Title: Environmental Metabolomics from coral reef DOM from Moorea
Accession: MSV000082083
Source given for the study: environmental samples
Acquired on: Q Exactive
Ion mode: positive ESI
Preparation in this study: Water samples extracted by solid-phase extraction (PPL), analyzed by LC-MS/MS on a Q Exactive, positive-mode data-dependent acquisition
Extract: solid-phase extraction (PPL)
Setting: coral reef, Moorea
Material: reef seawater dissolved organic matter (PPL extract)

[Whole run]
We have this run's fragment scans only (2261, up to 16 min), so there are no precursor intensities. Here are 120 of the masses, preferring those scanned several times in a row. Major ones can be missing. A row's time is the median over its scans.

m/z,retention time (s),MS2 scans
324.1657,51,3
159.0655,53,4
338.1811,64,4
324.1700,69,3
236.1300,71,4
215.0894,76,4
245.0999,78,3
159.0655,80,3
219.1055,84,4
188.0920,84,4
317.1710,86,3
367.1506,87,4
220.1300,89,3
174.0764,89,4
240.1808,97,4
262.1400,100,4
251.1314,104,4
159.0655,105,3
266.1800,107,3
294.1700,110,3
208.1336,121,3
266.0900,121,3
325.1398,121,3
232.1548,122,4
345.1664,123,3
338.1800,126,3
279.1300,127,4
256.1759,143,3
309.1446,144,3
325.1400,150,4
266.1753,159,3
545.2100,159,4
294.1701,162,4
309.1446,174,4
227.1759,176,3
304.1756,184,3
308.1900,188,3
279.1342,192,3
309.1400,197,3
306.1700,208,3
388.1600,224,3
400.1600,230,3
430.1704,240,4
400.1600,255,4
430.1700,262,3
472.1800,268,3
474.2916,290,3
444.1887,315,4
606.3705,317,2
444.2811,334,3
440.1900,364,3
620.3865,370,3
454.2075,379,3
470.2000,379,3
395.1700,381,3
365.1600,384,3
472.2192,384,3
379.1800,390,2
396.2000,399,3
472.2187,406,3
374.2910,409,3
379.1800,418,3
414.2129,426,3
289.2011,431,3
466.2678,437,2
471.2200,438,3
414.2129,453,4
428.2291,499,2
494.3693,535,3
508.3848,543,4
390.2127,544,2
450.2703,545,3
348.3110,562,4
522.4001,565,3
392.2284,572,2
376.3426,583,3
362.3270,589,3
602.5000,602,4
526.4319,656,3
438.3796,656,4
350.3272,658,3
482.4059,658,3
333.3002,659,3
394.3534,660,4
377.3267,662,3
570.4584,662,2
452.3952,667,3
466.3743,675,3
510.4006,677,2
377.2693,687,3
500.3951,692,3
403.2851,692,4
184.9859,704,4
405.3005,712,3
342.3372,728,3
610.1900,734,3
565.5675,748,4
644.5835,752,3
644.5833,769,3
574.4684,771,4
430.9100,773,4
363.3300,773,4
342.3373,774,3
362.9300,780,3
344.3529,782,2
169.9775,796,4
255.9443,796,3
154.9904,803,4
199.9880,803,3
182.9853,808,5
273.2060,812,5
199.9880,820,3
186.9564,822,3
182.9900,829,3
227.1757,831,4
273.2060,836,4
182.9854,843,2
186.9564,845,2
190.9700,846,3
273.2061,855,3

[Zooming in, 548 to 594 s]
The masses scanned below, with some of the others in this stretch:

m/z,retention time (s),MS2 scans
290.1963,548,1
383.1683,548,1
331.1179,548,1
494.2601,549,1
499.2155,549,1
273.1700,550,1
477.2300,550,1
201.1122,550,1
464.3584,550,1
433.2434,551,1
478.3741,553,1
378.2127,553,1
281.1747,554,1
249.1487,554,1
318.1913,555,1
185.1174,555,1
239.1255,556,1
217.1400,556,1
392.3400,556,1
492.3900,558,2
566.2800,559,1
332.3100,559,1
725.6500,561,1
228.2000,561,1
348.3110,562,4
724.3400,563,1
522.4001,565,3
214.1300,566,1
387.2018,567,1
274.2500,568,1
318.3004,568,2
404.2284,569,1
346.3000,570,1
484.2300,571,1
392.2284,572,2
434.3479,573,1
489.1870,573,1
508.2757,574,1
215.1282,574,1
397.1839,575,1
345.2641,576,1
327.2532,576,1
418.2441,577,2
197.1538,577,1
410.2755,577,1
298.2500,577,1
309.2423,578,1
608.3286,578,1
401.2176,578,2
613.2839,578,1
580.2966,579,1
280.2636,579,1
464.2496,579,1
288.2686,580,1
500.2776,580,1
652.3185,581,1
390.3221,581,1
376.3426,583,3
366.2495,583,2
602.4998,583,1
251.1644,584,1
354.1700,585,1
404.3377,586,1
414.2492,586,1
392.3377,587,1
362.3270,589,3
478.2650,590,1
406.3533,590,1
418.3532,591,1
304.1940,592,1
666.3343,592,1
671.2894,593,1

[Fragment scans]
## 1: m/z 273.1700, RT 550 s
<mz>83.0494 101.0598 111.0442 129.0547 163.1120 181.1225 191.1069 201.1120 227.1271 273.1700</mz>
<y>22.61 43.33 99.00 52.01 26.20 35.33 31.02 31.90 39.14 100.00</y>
Tentative composition C14H25O5+. Estimated probability 0.84.
Peak formulas, by exact mass:
- m/z 83.0494 C5H7O+ loss of C9H18O4
- m/z 101.0598 C5H9O2+ loss of C9H16O3
- m/z 111.0442 C6H7O2+ loss of C8H18O3
- m/z 129.0547 C6H9O3+ loss of C8H16O2
- m/z 163.1120 C11H15O+
- m/z 181.1225 C11H17O2+ loss of C3H8O3
- m/z 191.1069 C12H15O2+
- m/z 201.1120 C10H17O4+ loss of C4H8O
- m/z 273.1700 C14H25O5+ (precursor)

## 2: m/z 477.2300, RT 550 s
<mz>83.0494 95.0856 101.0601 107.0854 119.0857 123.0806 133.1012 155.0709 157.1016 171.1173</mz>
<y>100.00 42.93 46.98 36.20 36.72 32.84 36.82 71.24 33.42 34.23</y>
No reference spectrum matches. Candidate ion formulas, none certain: C29H33O6+ 0.14. Small ions: 171.1173 C13H15+, 157.1016 C12H13+, 155.0709 C8H11O3+, 133.1012 C10H13+, 123.0806 C8H11O+, 119.0857 C9H11+, 107.0854 C8H11+, 101.0601 C5H9O2+, 95.0856 C7H11+, 83.0494 C5H7O+.

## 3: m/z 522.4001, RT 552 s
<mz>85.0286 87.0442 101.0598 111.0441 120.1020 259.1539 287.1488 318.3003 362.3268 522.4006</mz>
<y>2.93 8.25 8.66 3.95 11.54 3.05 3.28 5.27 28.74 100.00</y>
Composition C27H56NO8+; not identified further. Estimated probability 0.96.
Peak formulas, by exact mass:
- m/z 85.0286 C4H5O2+
- m/z 87.0442 C4H7O2+
- m/z 101.0598 C5H9O2+
- m/z 111.0441 C6H7O2+
- m/z 120.1020 C5H14NO2+
- m/z 259.1539 C13H23O5+
- m/z 287.1488 C14H23O6+
- m/z 318.3003 C18H40NO3+
- m/z 362.3268 C20H44NO4+ loss of C7H12O4
- m/z 522.4006 C27H56NO8+ (precursor)

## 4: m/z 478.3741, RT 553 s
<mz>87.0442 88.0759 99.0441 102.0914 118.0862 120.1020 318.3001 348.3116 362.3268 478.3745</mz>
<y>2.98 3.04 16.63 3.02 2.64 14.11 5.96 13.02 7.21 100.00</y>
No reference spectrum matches. Candidate ion formulas, none certain: C25H52NO7+ 0.79. Assuming C25H52NO7+: fragment formulas: 362.3268 C20H44NO4+, 348.3116 C19H42NO4+, 318.3001 C18H40NO3+, 99.0441 C5H7O2+, 87.0442 C4H7O2+.

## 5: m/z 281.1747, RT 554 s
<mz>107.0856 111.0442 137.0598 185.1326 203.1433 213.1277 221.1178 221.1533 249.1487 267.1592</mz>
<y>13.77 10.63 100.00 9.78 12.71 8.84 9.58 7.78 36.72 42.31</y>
Ion C16H25O4+, likely [M+H]+ of C16H24O4; structure open. Estimated probability 0.86.
Peak formulas, by exact mass:
- m/z 107.0856 C8H11+ loss of C8H14O4
- m/z 111.0442 C6H7O2+ loss of C10H18O2
- m/z 137.0598 C8H9O2+ loss of C8H16O2
- m/z 185.1326 C14H17+
- m/z 203.1433 C14H19O+ loss of C2H6O3
- m/z 213.1277 C15H17O+
- m/z 221.1178 C13H17O3+ loss of C3H8O
- m/z 221.1533 C14H21O2+ loss of C2H4O2
- m/z 249.1487 C15H21O3+ loss of CH4O
- m/z 267.1592 C15H23O4+ loss of CH2

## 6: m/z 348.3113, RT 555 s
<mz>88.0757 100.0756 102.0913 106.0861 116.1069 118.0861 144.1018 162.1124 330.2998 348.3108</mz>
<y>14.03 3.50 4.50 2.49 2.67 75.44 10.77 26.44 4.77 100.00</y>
Composition C19H42NO4+; not identified further. Estimated probability 1.00.
Peak formulas, by exact mass:
- m/z 88.0757 C4H10NO+
- m/z 100.0756 C5H10NO+
- m/z 102.0913 C5H12NO+
- m/z 118.0861 C5H12NO2+
- m/z 144.1018 C7H14NO2+
- m/z 162.1124 C7H16NO3+ loss of C12H26O
- m/z 330.2998 C19H40NO3+ loss of H2O
- m/z 348.3108 C19H42NO4+ (precursor)

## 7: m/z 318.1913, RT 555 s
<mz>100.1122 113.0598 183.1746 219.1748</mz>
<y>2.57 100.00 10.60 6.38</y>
Tentative composition C15H28NO6+. This scan alone may not settle the call. Estimated probability 0.89.
Peak formulas, by exact mass:
- m/z 113.0598 C6H9O2+
- m/z 183.1746 C12H23O+ loss of C3H5NO5

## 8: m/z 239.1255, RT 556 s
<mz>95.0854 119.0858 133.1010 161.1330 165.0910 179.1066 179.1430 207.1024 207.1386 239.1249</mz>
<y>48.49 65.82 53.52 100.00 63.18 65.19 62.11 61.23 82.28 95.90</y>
Ion C11H20NaO4+, likely [M+Na]+ of C11H20O4; structure open. Estimated probability 0.93.
Peak formulas, by exact mass:
- m/z 95.0854 C7H11+ loss of C4H9NaO4
- m/z 119.0858 C9H11+
- m/z 133.1010 C10H13+
- m/z 165.0910 C10H13O2+
- m/z 179.1066 C11H15O2+
- m/z 239.1249 C11H20NaO4+ (precursor)

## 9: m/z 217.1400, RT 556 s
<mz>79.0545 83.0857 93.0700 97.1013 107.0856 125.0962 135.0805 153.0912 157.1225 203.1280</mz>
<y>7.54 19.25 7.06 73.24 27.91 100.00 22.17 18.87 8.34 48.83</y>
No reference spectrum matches. No confident formula.

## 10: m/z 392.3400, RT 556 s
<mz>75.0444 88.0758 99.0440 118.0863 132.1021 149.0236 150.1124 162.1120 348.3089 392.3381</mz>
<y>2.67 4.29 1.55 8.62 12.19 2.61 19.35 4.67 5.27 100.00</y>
Tentative composition C21H46NO5+. Estimated probability 0.52.
Peak formulas, by exact mass:
- m/z 75.0444 C3H7O2+
- m/z 88.0758 C4H10NO+
- m/z 99.0440 C5H7O2+
- m/z 118.0863 C5H12NO2+
- m/z 132.1021 C6H14NO2+
- m/z 150.1124 C6H16NO3+
- m/z 162.1120 C7H16NO3+
- m/z 392.3381 C21H46NO5+ (precursor)

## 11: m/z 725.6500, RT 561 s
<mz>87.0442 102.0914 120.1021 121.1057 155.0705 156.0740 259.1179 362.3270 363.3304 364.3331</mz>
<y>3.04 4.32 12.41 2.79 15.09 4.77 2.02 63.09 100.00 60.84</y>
The ion at 363.3304 would be the monomer if this is a proton-bound dimer. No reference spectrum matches. No confident formula. Small ions: 155.0705 C8H11O3+, 120.1021 C5H14NO2+.

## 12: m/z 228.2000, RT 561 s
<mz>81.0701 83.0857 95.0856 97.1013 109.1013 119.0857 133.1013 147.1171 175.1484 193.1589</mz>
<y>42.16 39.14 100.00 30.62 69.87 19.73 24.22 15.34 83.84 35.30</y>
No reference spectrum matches. No confident formula.

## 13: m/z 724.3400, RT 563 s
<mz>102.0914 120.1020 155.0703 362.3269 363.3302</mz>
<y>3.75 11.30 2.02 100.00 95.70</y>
Tentative composition C32H54NO17+. This scan alone may not settle the call. Estimated probability 0.88.
Peak formulas, by exact mass:
- m/z 362.3269 C20H44NO4+

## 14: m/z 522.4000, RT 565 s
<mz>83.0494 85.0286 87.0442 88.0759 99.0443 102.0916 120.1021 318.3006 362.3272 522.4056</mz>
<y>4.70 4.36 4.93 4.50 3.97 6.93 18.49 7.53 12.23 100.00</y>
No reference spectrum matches. Candidate ion formulas, none certain: C27H56NO8+ 0.72. Assuming C27H56NO8+: peaks explained: 362.3272 C20H44NO4+, 318.3006 C18H40NO3+, 99.0443 C5H7O2+, 87.0442 C4H7O2+, 85.0286 C4H5O2+, 83.0494 C5H7O+.

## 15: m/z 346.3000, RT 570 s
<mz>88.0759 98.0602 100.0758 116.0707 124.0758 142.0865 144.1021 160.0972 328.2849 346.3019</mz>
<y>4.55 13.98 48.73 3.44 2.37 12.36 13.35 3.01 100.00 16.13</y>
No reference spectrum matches. No confident formula. Small ions: 144.1021 C7H14NO2+, 142.0865 C7H12NO2+, 100.0758 C5H10NO+, 98.0602 C5H8NO+.

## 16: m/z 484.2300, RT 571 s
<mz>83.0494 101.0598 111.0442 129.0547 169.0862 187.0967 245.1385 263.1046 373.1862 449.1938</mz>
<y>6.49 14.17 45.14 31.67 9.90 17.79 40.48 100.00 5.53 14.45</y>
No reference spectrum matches. Candidate ion formulas, none certain: C22H34N3O9+ 0.26. Losses from the precursor: H2O + NH3 to 449.1938. Small ions: 129.0547 C6H9O3+, 111.0442 C6H7O2+, 101.0598 C5H9O2+, 83.0494 C5H7O+.

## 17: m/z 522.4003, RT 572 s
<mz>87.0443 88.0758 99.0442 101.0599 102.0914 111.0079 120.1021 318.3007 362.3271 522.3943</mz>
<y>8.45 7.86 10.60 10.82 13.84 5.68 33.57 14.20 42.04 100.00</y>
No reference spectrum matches. Candidate ion formulas, none certain: C27H56NO8+ 0.77. Assuming C27H56NO8+: assigned product ions: 362.3271 C20H44NO4+, 318.3007 C18H40NO3+, 111.0079 C5H3O3+, 101.0599 C5H9O2+, 99.0442 C5H7O2+, 87.0443 C4H7O2+.

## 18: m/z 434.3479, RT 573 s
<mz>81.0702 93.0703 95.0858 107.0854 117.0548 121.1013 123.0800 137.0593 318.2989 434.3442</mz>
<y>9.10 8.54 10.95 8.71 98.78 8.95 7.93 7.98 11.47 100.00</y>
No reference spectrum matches. Candidate ion formulas, none certain: C23H48NO6+ 0.79. Assuming C23H48NO6+: fragment formulas: 137.0593 C8H9O2+, 123.0800 C8H11O+, 121.1013 C9H13+, 117.0548 C5H9O3+, 107.0854 C8H11+, 95.0858 C7H11+, 93.0703 C7H9+, 81.0702 C6H9+.

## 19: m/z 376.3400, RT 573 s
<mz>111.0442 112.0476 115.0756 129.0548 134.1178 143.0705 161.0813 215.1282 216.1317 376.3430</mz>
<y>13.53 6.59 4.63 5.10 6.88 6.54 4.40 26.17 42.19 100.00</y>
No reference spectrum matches. No confident formula. Small ions: 161.0813 C7H13O4+, 143.0705 C7H11O3+, 134.1178 C6H16NO2+, 129.0548 C6H9O3+, 115.0756 C6H11O2+, 111.0442 C6H7O2+.

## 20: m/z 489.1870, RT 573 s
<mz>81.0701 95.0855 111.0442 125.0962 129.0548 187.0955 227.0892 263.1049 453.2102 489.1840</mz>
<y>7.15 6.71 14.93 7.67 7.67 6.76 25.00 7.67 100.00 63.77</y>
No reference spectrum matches. No confident formula. Losses from the precursor: HCl to 453.2102. Small ions: 129.0548 C6H9O3+, 125.0962 C8H13O+, 111.0442 C6H7O2+, 95.0855 C7H11+, 81.0701 C6H9+.

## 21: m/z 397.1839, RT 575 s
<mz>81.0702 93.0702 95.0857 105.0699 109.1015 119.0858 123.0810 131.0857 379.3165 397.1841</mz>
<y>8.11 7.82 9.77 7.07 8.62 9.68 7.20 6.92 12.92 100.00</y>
Ion C18H30NaO8+, likely [M+Na]+ of C18H30O8; structure open. This scan alone may not settle the call. Estimated probability 0.89.
Peak formulas, by exact mass:
- m/z 81.0702 C6H9+
- m/z 93.0702 C7H9+
- m/z 95.0857 C7H11+
- m/z 105.0699 C8H9+
- m/z 109.1015 C8H13+
- m/z 119.0858 C9H11+
- m/z 123.0810 C8H11O+
- m/z 131.0857 C10H11+
- m/z 397.1841 C18H30NaO8+ (precursor)

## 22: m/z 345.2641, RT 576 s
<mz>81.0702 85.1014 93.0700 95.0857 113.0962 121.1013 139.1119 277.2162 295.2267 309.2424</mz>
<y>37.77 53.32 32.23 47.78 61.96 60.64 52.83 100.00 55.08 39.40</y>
Tentatively the lipid FA 18:1;O3 methyl ester (C19H36O5, [M+H]+). Estimated probability 0.54.
Peak formulas, by exact mass:
- m/z 81.0702 C6H9+
- m/z 85.1014 C6H13+
- m/z 93.0700 C7H9+
- m/z 95.0857 C7H11+
- m/z 113.0962 C7H13O+
- m/z 121.1013 C9H13+
- m/z 139.1119 C9H15O+
- m/z 277.2162 C18H29O2+
- m/z 295.2267 C18H31O3+
- m/z 309.2424 C19H33O3+ loss of 2 H2O

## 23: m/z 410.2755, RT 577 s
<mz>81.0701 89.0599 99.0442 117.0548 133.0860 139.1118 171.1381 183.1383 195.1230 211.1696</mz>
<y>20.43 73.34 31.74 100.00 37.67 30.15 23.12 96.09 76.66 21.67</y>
Ion C19H40NO8+, likely [M+NH4]+ of C19H36O8; structure open. Estimated probability 0.76.
Peak formulas, by exact mass:
- m/z 81.0701 C6H9+
- m/z 89.0599 C4H9O2+
- m/z 99.0442 C5H7O2+
- m/z 117.0548 C5H9O3+
- m/z 133.0860 C6H13O3+
- m/z 139.1118 C9H15O+
- m/z 171.1381 C10H19O2+
- m/z 183.1383 C11H19O2+
- m/z 195.1230 C8H19O5+
- m/z 211.1696 C13H23O2+

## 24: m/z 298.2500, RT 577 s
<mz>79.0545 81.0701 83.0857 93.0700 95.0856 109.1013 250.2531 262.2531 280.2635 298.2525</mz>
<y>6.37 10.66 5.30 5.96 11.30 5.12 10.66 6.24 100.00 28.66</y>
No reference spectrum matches. No confident formula. Small ions: 109.1013 C8H13+, 95.0856 C7H11+, 93.0700 C7H9+, 83.0857 C6H11+, 81.0701 C6H9+, 79.0545 C6H7+.

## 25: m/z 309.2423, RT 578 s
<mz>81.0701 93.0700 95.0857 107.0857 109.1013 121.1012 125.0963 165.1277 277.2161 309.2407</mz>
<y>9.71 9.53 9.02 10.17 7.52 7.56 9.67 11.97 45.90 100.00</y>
Comes out with scan 22, and together they fit one molecule, C19H36O5, as [M+H]+ there and [M+H-2H2O]+ here. Going by this scan only: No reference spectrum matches. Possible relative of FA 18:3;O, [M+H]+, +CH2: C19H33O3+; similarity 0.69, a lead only. Candidate ion formulas, none certain: C19H33O3+ 0.84. Assuming C19H33O3+: assigned ions: 277.2161 C18H29O2+, 165.1277 C11H17O+, 125.0963 C8H13O+, 121.1012 C9H13+, 109.1013 C8H13+, 107.0857 C8H11+, 95.0857 C7H11+, 93.0700 C7H9+, 81.0701 C6H9+. Losses from the precursor: CH4O to 277.2161.

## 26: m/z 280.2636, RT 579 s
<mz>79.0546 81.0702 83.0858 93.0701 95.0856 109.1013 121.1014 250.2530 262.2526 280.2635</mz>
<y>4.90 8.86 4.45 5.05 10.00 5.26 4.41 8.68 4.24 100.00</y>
Tentatively the lipid SPB 18:2;O2 (C18H35NO2, [M+H-H2O]+). Estimated probability 0.60.
Peak formulas, by exact mass:
- m/z 79.0546 C6H7+
- m/z 81.0702 C6H9+ loss of C12H25NO
- m/z 83.0858 C6H11+ loss of C12H23NO
- m/z 93.0701 C7H9+ loss of C11H25NO
- m/z 95.0856 C7H11+ loss of C11H23NO
- m/z 109.1013 C8H13+ loss of C10H21NO
- m/z 121.1014 C9H13+ loss of C9H21NO
- m/z 250.2530 C17H32N+ loss of CH2O
- m/z 262.2526 C18H32N+ loss of H2O
- m/z 280.2635 C18H34NO+ (precursor)

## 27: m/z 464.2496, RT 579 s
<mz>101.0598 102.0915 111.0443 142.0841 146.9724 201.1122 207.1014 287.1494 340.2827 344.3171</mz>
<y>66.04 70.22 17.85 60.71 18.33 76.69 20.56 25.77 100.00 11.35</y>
Tentative composition C21H38NO10+. This ion alone may not settle the call. Estimated probability 0.87.
Peak formulas, by exact mass:
- m/z 101.0598 C5H9O2+
- m/z 111.0443 C6H7O2+
- m/z 201.1122 C10H17O4+
- m/z 207.1014 C12H15O3+
- m/z 287.1494 C14H23O6+ loss of C7H15NO4

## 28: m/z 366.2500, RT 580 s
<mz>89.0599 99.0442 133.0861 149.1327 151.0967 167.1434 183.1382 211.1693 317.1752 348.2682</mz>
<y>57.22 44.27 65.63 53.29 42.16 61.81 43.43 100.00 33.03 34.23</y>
Ion C17H36NO7+, likely [M+NH4]+ of C17H32O7; structure open. This scan alone may not settle the call. Estimated probability 0.82.
Peak formulas, by exact mass:
- m/z 89.0599 C4H9O2+
- m/z 99.0442 C5H7O2+
- m/z 133.0861 C6H13O3+
- m/z 149.1327 C11H17+
- m/z 151.0967 C6H15O4+
- m/z 167.1434 C11H19O+
- m/z 183.1382 C11H19O2+

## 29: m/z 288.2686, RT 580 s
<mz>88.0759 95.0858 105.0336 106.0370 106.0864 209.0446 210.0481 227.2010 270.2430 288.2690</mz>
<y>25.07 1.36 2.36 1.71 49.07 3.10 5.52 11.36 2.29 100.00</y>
Tentative composition C20H34N+. This ion alone may not settle the call.

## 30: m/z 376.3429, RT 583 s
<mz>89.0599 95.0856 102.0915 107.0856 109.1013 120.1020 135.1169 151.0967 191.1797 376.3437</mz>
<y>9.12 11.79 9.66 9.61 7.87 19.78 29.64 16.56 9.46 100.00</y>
Ion C21H46NO4+, likely [M]+ of C21H46NO4; structure open. This scan alone may not settle the call. Estimated probability 0.86.
Candidates for C21H46NO4 [M]+, with the chance of each:
- CCCCCCCCCCCCOCC(O)C[N+](C)(CCO)CCCO (in silico): 0.12
- CCCCCCCCCCCCOCC(O)C[N+](CC)(CCO)CCO: 0.03
- other: 0.85
Peak formulas, by exact mass:
- m/z 95.0856 C7H11+
- m/z 102.0915 C5H12NO+
- m/z 107.0856 C8H11+
- m/z 109.1013 C8H13+
- m/z 120.1020 C5H14NO2+
- m/z 135.1169 C10H15+
- m/z 151.0967 C6H15O4+
- m/z 191.1797 C14H23+
- m/z 376.3437 C21H46NO4+ (precursor)

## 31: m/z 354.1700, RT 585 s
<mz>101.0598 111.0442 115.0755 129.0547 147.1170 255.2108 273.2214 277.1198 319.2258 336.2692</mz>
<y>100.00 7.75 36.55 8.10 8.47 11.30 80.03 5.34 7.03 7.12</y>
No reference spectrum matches. No confident formula. Small ions: 147.1170 C11H15+, 129.0547 C6H9O3+, 115.0755 C6H11O2+, 111.0442 C6H7O2+, 101.0598 C5H9O2+.

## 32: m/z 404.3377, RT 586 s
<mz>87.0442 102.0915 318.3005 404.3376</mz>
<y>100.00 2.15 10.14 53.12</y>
Tentative composition C22H46NO5+. Estimated probability 0.83.
Peak formulas, by exact mass:
- m/z 87.0442 C4H7O2+
- m/z 318.3005 C18H40NO3+ loss of C4H6O2
- m/z 404.3376 C22H46NO5+ (precursor)

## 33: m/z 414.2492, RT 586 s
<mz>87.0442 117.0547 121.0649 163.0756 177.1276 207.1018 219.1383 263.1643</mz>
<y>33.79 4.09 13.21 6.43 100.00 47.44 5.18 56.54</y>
Ion C21H36NO7+, likely [M+NH4]+ of C21H32O7; structure open. Estimated probability 0.88. Likely class: Benzene and substituted derivatives.
Peak formulas, by exact mass:
- m/z 87.0442 C4H7O2+
- m/z 117.0547 C5H9O3+
- m/z 121.0649 C8H9O+
- m/z 163.0756 C10H11O2+
- m/z 177.1276 C12H17O+
- m/z 207.1018 C12H15O3+
- m/z 219.1383 C14H19O2+ loss of C7H17NO5
- m/z 263.1643 C16H23O3+ loss of C5H13NO4

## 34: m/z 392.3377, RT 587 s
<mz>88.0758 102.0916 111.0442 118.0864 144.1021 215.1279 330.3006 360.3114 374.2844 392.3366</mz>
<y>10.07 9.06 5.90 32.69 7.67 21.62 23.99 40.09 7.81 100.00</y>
Tentative composition C21H46NO5+. Estimated probability 0.53.
Peak formulas, by exact mass:
- m/z 88.0758 C4H10NO+
- m/z 102.0916 C5H12NO+
- m/z 111.0442 C6H7O2+
- m/z 118.0864 C5H12NO2+
- m/z 144.1021 C7H14NO2+
- m/z 215.1279 C11H19O4+
- m/z 330.3006 C19H40NO3+ loss of C2H6O2
- m/z 360.3114 C20H42NO4+ loss of CH4O
- m/z 392.3366 C21H46NO5+ (precursor)

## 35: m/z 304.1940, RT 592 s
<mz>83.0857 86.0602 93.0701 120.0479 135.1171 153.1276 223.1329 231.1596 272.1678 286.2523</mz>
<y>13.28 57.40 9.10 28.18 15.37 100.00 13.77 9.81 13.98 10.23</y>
Tentative composition C15H30NO3S+. Estimated probability 0.54.
Peak formulas, by exact mass:
- m/z 83.0857 C6H11+
- m/z 86.0602 C4H8NO+
- m/z 93.0701 C7H9+
- m/z 120.0479 C4H10NOS+ loss of C11H20O2
- m/z 135.1171 C10H15+
- m/z 153.1276 C10H17O+ loss of C5H13NO2S
- m/z 272.1678 C14H26NO2S+ loss of CH4O

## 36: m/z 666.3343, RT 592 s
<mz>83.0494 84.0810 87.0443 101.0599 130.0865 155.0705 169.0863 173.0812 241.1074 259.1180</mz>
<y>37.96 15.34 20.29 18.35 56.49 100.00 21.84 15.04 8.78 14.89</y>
Composition C30H52NO15+; not identified further. This scan alone may not settle the call. Estimated probability 0.96.
Peak formulas, by exact mass:
- m/z 83.0494 C5H7O+
- m/z 87.0443 C4H7O2+
- m/z 101.0599 C5H9O2+
- m/z 155.0705 C8H11O3+
- m/z 169.0863 C9H13O3+
- m/z 173.0812 C8H13O4+
- m/z 241.1074 C12H17O5+
- m/z 259.1180 C12H19O6+

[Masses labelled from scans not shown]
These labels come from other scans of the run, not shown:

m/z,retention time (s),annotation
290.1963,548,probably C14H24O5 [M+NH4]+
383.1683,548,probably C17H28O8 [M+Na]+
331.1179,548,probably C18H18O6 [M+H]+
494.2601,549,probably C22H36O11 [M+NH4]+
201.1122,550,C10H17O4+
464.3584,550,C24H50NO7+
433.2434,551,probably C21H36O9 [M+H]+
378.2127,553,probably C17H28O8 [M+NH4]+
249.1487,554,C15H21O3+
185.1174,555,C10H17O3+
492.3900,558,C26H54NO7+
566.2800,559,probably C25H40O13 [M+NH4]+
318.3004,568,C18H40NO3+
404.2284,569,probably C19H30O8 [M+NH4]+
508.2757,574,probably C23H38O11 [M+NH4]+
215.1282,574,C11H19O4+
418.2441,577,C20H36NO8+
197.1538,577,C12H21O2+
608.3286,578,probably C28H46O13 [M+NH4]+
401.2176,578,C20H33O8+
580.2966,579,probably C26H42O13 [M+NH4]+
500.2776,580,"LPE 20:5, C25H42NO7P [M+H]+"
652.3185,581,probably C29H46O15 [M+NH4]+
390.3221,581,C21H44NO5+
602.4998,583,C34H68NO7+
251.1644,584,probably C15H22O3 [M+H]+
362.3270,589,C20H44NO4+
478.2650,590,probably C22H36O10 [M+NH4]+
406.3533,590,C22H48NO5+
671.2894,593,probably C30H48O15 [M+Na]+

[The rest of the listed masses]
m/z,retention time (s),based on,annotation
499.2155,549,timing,probably [M+Na]+ of the molecule that gives 494.2601 (C22H36O11)
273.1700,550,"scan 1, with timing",probably [M+H]+ of the molecule that gives 290.1963 (C14H24O5)
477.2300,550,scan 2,unknown
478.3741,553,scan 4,unknown
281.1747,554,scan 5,probably C16H24O4 [M+H]+
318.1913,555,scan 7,tentatively C15H28NO6+
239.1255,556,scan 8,probably C11H20O4 [M+Na]+
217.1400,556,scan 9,unknown
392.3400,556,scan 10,tentatively C21H46NO5+
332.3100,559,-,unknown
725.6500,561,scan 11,unknown
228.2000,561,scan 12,unknown
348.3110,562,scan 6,C19H42NO4+
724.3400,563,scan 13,tentatively C32H54NO17+
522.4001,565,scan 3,C27H56NO8+
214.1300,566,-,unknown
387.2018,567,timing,probably [M+H]+ of the molecule that gives 404.2284 (C19H30O8)
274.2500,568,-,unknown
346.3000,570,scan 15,unknown
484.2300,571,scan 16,unknown
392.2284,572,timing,probably [M+NH4]+ of the molecule that gives 397.1839 (C18H30O8)
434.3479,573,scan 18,unknown
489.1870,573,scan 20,unknown
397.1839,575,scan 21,probably C18H30O8 [M+Na]+
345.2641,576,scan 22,"tentatively FA 18:1;O3 methyl ester, C19H36O5 [M+H]+"
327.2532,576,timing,probably [M+H-H2O]+ of the molecule that gives 345.2641 (tentatively FA 18:1;O3 methyl ester)
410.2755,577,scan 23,probably C19H36O8 [M+NH4]+
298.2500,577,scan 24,unknown
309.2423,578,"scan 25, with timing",probably [M+H-2H2O]+ of the molecule that gives 345.2641 (tentatively FA 18:1;O3 methyl ester)
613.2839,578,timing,probably [M+Na]+ of the molecule that gives 608.3286 (C28H46O13)
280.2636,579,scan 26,"tentatively SPB 18:2;O2, C18H35NO2 [M+H-H2O]+"
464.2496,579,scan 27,tentatively C21H38NO10+
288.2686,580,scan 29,tentatively C20H34N+
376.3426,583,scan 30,probably C21H46NO4 [M]+
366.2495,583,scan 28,probably C17H32O7 [M+NH4]+
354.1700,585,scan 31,unknown
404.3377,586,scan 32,tentatively C22H46NO5+
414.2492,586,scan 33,probably C21H32O7 [M+NH4]+
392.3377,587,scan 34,tentatively C21H46NO5+
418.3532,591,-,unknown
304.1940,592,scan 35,tentatively C15H30NO3S+
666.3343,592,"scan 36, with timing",probably [M+NH4]+ of the molecule that gives 671.2894 (C30H48O15)

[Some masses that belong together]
- At 548 s, 2 masses probably come from one molecule, C14H24O5: 290.1963 [M+NH4]+ and 273.1700 [M+H]+.
- At 549 s, 2 masses probably come from one molecule, C22H36O11: 494.2601 [M+NH4]+ and 499.2155 [M+Na]+.
- At 569 s, 2 masses probably come from one molecule, C19H30O8: 404.2284 [M+NH4]+ and 387.2018 [M+H]+.
- At 575 s, 2 masses probably come from one molecule, C18H30O8: 397.1839 [M+Na]+ and 392.2284 [M+NH4]+.
- At 576 s, 3 masses probably come from one molecule, tentatively FA 18:1;O3 methyl ester (C19H36O5): 345.2641 [M+H]+, 327.2532 [M+H-H2O]+ and 309.2423 [M+H-2H2O]+.
- At 578 s, 2 masses probably come from one molecule, C28H46O13: 608.3286 [M+NH4]+ and 613.2839 [M+Na]+.
- At 593 s, 2 masses probably come from one molecule, C30H48O15: 671.2894 [M+Na]+ and 666.3343 [M+NH4]+.